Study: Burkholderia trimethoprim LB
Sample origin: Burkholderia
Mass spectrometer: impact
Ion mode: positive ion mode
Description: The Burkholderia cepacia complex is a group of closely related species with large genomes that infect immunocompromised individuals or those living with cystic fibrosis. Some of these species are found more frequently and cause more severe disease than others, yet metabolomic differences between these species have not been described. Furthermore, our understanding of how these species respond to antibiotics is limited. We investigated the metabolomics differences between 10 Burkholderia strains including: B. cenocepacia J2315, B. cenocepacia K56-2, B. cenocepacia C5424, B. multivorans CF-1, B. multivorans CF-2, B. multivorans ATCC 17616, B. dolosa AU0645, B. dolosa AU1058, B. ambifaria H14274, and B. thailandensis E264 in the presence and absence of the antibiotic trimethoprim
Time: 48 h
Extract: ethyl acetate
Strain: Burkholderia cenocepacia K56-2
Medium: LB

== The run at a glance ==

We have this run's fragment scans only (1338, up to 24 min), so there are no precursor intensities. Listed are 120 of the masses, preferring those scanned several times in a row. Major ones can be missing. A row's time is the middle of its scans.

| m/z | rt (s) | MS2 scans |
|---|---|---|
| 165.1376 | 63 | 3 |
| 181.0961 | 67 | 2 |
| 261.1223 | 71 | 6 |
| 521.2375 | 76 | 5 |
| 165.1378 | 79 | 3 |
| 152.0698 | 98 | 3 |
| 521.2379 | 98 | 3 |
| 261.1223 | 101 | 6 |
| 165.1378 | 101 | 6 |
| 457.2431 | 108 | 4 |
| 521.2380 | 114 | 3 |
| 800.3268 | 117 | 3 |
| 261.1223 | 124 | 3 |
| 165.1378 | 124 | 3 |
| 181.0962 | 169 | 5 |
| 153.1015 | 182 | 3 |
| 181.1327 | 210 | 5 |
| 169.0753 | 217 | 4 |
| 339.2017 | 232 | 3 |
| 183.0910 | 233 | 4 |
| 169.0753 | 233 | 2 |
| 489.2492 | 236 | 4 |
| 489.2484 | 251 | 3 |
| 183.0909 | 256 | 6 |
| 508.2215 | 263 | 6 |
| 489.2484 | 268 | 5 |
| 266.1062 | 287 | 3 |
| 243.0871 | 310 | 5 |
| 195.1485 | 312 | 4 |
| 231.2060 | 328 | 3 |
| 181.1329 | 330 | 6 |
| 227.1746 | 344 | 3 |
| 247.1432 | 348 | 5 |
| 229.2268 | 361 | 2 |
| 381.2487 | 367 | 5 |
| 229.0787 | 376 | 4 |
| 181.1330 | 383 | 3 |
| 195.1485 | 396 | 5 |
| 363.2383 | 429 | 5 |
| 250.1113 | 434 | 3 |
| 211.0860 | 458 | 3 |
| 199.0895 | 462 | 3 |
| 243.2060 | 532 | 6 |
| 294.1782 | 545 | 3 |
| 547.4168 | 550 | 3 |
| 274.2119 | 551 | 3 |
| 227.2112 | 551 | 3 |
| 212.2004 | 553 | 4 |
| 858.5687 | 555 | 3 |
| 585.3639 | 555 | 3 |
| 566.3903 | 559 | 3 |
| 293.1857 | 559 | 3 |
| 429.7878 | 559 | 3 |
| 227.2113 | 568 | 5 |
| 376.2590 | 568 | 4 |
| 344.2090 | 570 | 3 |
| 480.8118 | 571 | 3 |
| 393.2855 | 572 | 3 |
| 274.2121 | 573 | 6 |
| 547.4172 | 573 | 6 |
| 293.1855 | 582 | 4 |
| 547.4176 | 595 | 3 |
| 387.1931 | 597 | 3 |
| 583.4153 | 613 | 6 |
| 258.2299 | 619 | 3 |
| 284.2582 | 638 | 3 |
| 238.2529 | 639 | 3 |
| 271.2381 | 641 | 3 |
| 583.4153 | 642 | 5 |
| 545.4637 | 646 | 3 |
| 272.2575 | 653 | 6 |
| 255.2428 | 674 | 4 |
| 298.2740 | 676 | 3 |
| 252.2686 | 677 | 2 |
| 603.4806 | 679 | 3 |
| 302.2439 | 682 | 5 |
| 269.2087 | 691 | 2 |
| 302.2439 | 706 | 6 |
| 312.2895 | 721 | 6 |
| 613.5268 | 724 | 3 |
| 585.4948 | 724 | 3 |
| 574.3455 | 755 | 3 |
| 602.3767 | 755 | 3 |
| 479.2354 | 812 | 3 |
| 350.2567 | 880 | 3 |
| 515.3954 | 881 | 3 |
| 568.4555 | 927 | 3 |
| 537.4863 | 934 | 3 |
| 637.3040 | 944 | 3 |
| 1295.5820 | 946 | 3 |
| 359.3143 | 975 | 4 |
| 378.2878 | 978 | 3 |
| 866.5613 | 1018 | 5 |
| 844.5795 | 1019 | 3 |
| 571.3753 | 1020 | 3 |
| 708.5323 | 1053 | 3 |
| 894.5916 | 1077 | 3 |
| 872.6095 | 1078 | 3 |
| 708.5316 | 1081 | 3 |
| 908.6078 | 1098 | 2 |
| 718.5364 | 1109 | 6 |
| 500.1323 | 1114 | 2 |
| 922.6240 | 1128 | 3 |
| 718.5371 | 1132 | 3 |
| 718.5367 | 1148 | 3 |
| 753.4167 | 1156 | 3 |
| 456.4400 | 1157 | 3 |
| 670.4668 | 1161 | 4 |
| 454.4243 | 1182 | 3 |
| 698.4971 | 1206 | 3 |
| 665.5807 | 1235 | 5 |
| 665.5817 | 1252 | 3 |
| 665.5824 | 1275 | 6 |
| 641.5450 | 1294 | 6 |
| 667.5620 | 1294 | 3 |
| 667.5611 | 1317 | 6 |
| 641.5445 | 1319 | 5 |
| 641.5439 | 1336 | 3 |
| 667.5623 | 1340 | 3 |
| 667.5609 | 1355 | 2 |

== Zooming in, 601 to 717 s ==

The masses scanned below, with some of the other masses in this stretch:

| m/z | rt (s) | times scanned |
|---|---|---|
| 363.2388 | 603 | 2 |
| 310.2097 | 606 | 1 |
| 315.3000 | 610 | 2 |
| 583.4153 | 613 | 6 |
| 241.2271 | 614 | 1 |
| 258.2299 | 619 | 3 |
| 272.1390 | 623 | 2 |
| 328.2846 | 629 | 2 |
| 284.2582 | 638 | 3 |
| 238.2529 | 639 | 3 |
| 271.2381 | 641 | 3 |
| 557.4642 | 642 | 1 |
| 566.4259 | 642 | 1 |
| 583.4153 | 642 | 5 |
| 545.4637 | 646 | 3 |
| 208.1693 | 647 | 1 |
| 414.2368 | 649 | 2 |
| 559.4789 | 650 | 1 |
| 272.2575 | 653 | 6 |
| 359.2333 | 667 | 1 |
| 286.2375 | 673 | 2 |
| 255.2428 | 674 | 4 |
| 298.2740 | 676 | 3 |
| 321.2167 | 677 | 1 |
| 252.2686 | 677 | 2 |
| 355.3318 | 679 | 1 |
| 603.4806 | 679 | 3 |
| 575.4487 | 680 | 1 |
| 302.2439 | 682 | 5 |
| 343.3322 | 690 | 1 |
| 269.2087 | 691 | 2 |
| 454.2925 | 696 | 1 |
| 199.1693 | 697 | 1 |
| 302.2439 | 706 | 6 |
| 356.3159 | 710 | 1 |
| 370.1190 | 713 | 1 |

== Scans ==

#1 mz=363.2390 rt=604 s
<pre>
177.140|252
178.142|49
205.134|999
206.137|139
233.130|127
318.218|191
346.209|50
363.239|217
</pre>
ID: Losses from the precursor: CH3NO to 318.218. Candidate ion formulas, none certain: C19H31N4O3+ 0.19.

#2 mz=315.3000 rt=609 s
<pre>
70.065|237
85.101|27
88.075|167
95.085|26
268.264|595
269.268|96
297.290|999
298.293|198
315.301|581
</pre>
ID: Fragment formulas: 297.290 C18H37N2O+, 268.264 C17H34NO+, 88.075 C4H10NO+, 70.065 C4H8N+. C18H39N2O2+; most likely C18H38N2O2 as [M+H]+. No structure assigned.

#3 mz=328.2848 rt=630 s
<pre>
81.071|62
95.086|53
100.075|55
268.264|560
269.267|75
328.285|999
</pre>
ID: Assigned ions: 268.264 C17H34NO+, 100.075 C5H10NO+. Ion formula C19H38NO3+; adduct and structure open.

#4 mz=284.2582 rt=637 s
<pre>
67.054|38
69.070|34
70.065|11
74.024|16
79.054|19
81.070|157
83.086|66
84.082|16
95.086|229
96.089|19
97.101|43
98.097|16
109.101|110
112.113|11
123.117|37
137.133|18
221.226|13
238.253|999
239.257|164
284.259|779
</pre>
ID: Assigned ions: 238.253 C16H32N+, 95.086 C7H11+, 81.070 C6H9+. C17H34NO2+; most likely C17H33NO2 as [M+H]+. No structure assigned.
Candidates for C17H33NO2 [M+H]+, with the chance of each:
  CCCCCCCCCCCC1CCCC(C(=O)O)N1 (in silico), p=0.09
  CCCCCCC=CCCCCCCCC(N)C(=O)O (in silico), p=0.08
  5-dodecylpyrrolidine-2-carboxylic acid, CCCCCCCCCCCCC1CCC(C(=O)O)N1, p=0.08
  none of these, p=0.75

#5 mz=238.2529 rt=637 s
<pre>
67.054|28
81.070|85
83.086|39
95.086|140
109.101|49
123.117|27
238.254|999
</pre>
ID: Ion formula C16H32N+; adduct and structure open.

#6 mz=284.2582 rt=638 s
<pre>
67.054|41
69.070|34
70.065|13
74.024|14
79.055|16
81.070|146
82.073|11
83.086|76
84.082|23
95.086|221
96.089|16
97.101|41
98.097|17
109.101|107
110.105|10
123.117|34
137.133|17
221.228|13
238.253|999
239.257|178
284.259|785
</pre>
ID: Ion formula C17H34NO2+; adduct and structure open.

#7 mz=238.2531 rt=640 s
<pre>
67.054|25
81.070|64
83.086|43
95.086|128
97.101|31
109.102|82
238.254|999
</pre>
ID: Fragment formulas: 109.102 C8H13+, 95.086 C7H11+, 81.070 C6H9+. Ion formula C16H32N+; adduct and structure open.

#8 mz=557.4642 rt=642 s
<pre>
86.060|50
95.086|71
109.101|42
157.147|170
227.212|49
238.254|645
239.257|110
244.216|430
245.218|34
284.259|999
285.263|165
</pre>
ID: Fragments with one fitting formula: 95.086 C7H11+, 86.060 C4H8NO+. Candidate ion formulas, none certain: C35H61N2O3+ 0.16.

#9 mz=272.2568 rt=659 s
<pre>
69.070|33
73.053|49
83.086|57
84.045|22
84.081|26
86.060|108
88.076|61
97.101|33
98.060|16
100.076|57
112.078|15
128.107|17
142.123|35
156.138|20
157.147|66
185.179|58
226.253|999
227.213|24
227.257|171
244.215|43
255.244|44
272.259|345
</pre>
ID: Fragments: 226.253 C15H32N+, 86.060 C4H8NO+. C16H34NO2+; most likely C16H33NO2 as [M+H]+. No structure assigned.
Candidates for C16H33NO2 [M+H]+, with the chance of each:
  2-aminohexadecanoic acid, CCCCCCCCCCCCCCC(N)C(=O)O, p=0.18
  none of these, p=0.82

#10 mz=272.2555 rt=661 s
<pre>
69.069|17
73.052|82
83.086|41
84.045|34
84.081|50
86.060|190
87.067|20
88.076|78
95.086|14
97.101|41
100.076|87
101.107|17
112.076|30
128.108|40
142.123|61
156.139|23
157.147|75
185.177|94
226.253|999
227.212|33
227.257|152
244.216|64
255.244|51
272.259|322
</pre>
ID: Assigned product ions: 226.253 C15H32N+, 100.076 C5H10NO+, 86.060 C4H8NO+. C16H34NO2+; most likely C16H33NO2 as [M+H]+. No structure assigned.
Candidates for C16H33NO2 [M+H]+, with the chance of each:
  2-aminohexadecanoic acid, CCCCCCCCCCCCCCC(N)C(=O)O, p=0.18
  none of these, p=0.82

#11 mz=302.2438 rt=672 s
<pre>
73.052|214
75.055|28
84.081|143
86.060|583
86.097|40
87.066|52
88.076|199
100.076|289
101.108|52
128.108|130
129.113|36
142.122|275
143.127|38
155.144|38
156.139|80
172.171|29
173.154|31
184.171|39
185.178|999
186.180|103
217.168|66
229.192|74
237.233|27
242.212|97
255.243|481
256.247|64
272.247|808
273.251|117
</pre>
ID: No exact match. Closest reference: Fragin, CCCCCCCC(=O)NCC(C(C)C)[N+]([O-])=NO ([M+H]+ 274.2125), shifted by +28.0313 (+C2H4). (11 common, 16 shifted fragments) Formula C15H31N3O3, [M+H]+. Likely change: C2H4 more (chain two carbons longer, or two methyls).

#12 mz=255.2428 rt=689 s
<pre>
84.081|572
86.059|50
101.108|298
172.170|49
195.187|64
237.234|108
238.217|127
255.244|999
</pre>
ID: Ion formula C15H31N2O+; adduct and structure open.

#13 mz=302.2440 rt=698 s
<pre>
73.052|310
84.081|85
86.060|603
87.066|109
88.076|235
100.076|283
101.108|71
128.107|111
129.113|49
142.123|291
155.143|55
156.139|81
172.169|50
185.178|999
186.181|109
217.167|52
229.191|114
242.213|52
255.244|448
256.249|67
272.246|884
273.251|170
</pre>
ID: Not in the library, but it fragments like Fragin (CCCCCCCC(=O)NCC(C(C)C)[N+]([O-])=NO) offset by +28.0313 = +C2H4. (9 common, 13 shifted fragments) Likely C15H31N3O3, observed as [M+H]+. Likely change: C2H4 more (chain two carbons longer, or two methyls).

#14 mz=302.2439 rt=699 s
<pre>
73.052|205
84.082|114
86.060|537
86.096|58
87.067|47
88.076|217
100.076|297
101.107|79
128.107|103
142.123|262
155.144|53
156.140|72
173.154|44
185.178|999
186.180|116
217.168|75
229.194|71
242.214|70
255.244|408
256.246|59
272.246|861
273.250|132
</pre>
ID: Assigned ions: 100.076 C5H10NO+, 88.076 C4H10NO+, 86.060 C4H8NO+, 84.082 C5H10N+. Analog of Fragin (CCCCCCCC(=O)NCC(C(C)C)[N+]([O-])=NO); mass difference +28.0313, +C2H4. (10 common, 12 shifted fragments) That gives C15H31N3O3 ([M+H]+). Suggests C2H4 more (chain two carbons longer, or two methyls).

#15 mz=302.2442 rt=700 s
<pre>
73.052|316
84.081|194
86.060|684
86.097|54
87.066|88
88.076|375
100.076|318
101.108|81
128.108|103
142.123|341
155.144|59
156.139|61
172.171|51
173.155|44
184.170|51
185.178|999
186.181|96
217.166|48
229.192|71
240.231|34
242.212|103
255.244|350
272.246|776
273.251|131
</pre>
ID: Level 3: related to the [M+H]+ ion of Fragin, CCCCCCCC(=O)NCC(C(C)C)[N+]([O-])=NO, with +C2H4 (+28.0313 Da). 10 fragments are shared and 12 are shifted. Likely C15H31N3O3, observed as [M+H]+. Probably C2H4 more (chain two carbons longer, or two methyls); the site is not known.

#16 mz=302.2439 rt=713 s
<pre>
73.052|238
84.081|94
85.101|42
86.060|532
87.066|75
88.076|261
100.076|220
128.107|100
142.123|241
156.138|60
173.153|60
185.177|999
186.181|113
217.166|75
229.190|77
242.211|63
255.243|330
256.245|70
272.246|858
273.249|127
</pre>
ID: Assigned ions: 142.123 C8H16NO+, 128.107 C7H14NO+, 100.076 C5H10NO+, 88.076 C4H10NO+, 86.060 C4H8NO+, 84.081 C5H10N+. Level 3: related to the [M+H]+ ion of Fragin, CCCCCCCC(=O)NCC(C(C)C)[N+]([O-])=NO, with +C2H4 (+28.0313 Da). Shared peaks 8, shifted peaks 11. Formula C15H31N3O3, [M+H]+. Suggests C2H4 more (chain two carbons longer, or two methyls).

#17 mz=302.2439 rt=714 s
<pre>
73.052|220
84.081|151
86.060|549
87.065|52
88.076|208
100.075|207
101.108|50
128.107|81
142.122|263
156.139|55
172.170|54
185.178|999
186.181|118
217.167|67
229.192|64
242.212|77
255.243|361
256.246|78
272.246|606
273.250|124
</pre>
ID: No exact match. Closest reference: Fragin, CCCCCCCC(=O)NCC(C(C)C)[N+]([O-])=NO ([M+H]+ 274.2125), shifted by +28.0313 (+C2H4). 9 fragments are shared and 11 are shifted. Ion C15H32N3O3+, neutral C15H31N3O3. Most simply C2H4 more (chain two carbons longer, or two methyls), position undetermined.

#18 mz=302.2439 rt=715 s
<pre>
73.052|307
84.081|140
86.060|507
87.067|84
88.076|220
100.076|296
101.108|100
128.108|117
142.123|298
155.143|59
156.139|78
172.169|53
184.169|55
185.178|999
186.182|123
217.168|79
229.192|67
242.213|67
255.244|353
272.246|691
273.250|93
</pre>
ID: Fragment formulas: 142.123 C8H16NO+, 100.076 C5H10NO+, 88.076 C4H10NO+, 86.060 C4H8NO+. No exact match. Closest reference: Fragin, CCCCCCCC(=O)NCC(C(C)C)[N+]([O-])=NO ([M+H]+ 274.2125), shifted by +28.0313 (+C2H4). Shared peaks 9, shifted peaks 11. So [M+H]+ of C15H31N3O3. Suggests C2H4 more (chain two carbons longer, or two methyls).

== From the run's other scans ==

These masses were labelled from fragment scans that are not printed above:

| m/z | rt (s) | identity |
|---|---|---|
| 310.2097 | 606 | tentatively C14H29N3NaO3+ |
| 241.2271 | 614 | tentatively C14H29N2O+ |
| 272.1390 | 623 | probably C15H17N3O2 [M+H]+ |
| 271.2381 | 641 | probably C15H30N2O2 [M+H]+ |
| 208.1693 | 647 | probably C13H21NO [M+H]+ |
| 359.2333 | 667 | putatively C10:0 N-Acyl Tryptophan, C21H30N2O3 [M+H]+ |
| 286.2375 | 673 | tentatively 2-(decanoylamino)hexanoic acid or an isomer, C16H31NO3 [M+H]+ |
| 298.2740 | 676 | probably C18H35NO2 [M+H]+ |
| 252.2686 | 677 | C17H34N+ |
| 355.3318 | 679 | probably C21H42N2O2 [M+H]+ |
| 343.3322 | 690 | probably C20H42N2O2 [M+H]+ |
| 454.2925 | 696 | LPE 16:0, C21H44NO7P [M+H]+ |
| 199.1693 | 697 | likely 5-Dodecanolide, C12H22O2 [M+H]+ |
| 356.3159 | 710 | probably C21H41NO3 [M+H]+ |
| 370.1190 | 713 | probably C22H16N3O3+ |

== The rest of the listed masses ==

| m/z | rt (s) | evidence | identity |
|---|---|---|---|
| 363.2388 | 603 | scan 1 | no label |
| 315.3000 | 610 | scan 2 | probably C18H38N2O2 [M+H]+ |
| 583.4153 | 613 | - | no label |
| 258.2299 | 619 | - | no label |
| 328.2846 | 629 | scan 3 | C19H38NO3+ |
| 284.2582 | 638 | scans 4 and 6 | probably C17H33NO2 [M+H]+ |
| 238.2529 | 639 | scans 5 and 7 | C16H32N+ |
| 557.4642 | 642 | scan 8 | no label |
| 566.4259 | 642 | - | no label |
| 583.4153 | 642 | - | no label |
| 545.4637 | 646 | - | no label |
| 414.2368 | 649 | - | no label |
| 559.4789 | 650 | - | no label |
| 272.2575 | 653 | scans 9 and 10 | probably C16H33NO2 [M+H]+ |
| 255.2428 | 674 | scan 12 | C15H31N2O+ |
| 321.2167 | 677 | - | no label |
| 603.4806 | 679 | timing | probably [2M+H]+ of the molecule that gives 302.2439 (C15H31N3O3) |
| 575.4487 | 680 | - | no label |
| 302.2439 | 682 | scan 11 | probably C15H31N3O3 [M+H]+ |
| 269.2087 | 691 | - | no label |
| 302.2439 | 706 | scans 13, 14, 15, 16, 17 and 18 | probably C15H31N3O3 [M+H]+ |

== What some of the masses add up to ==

- At 682 s, 2 masses probably come from one molecule, C15H31N3O3: 302.2439 [M+H]+ and 603.4806 [2M+H]+.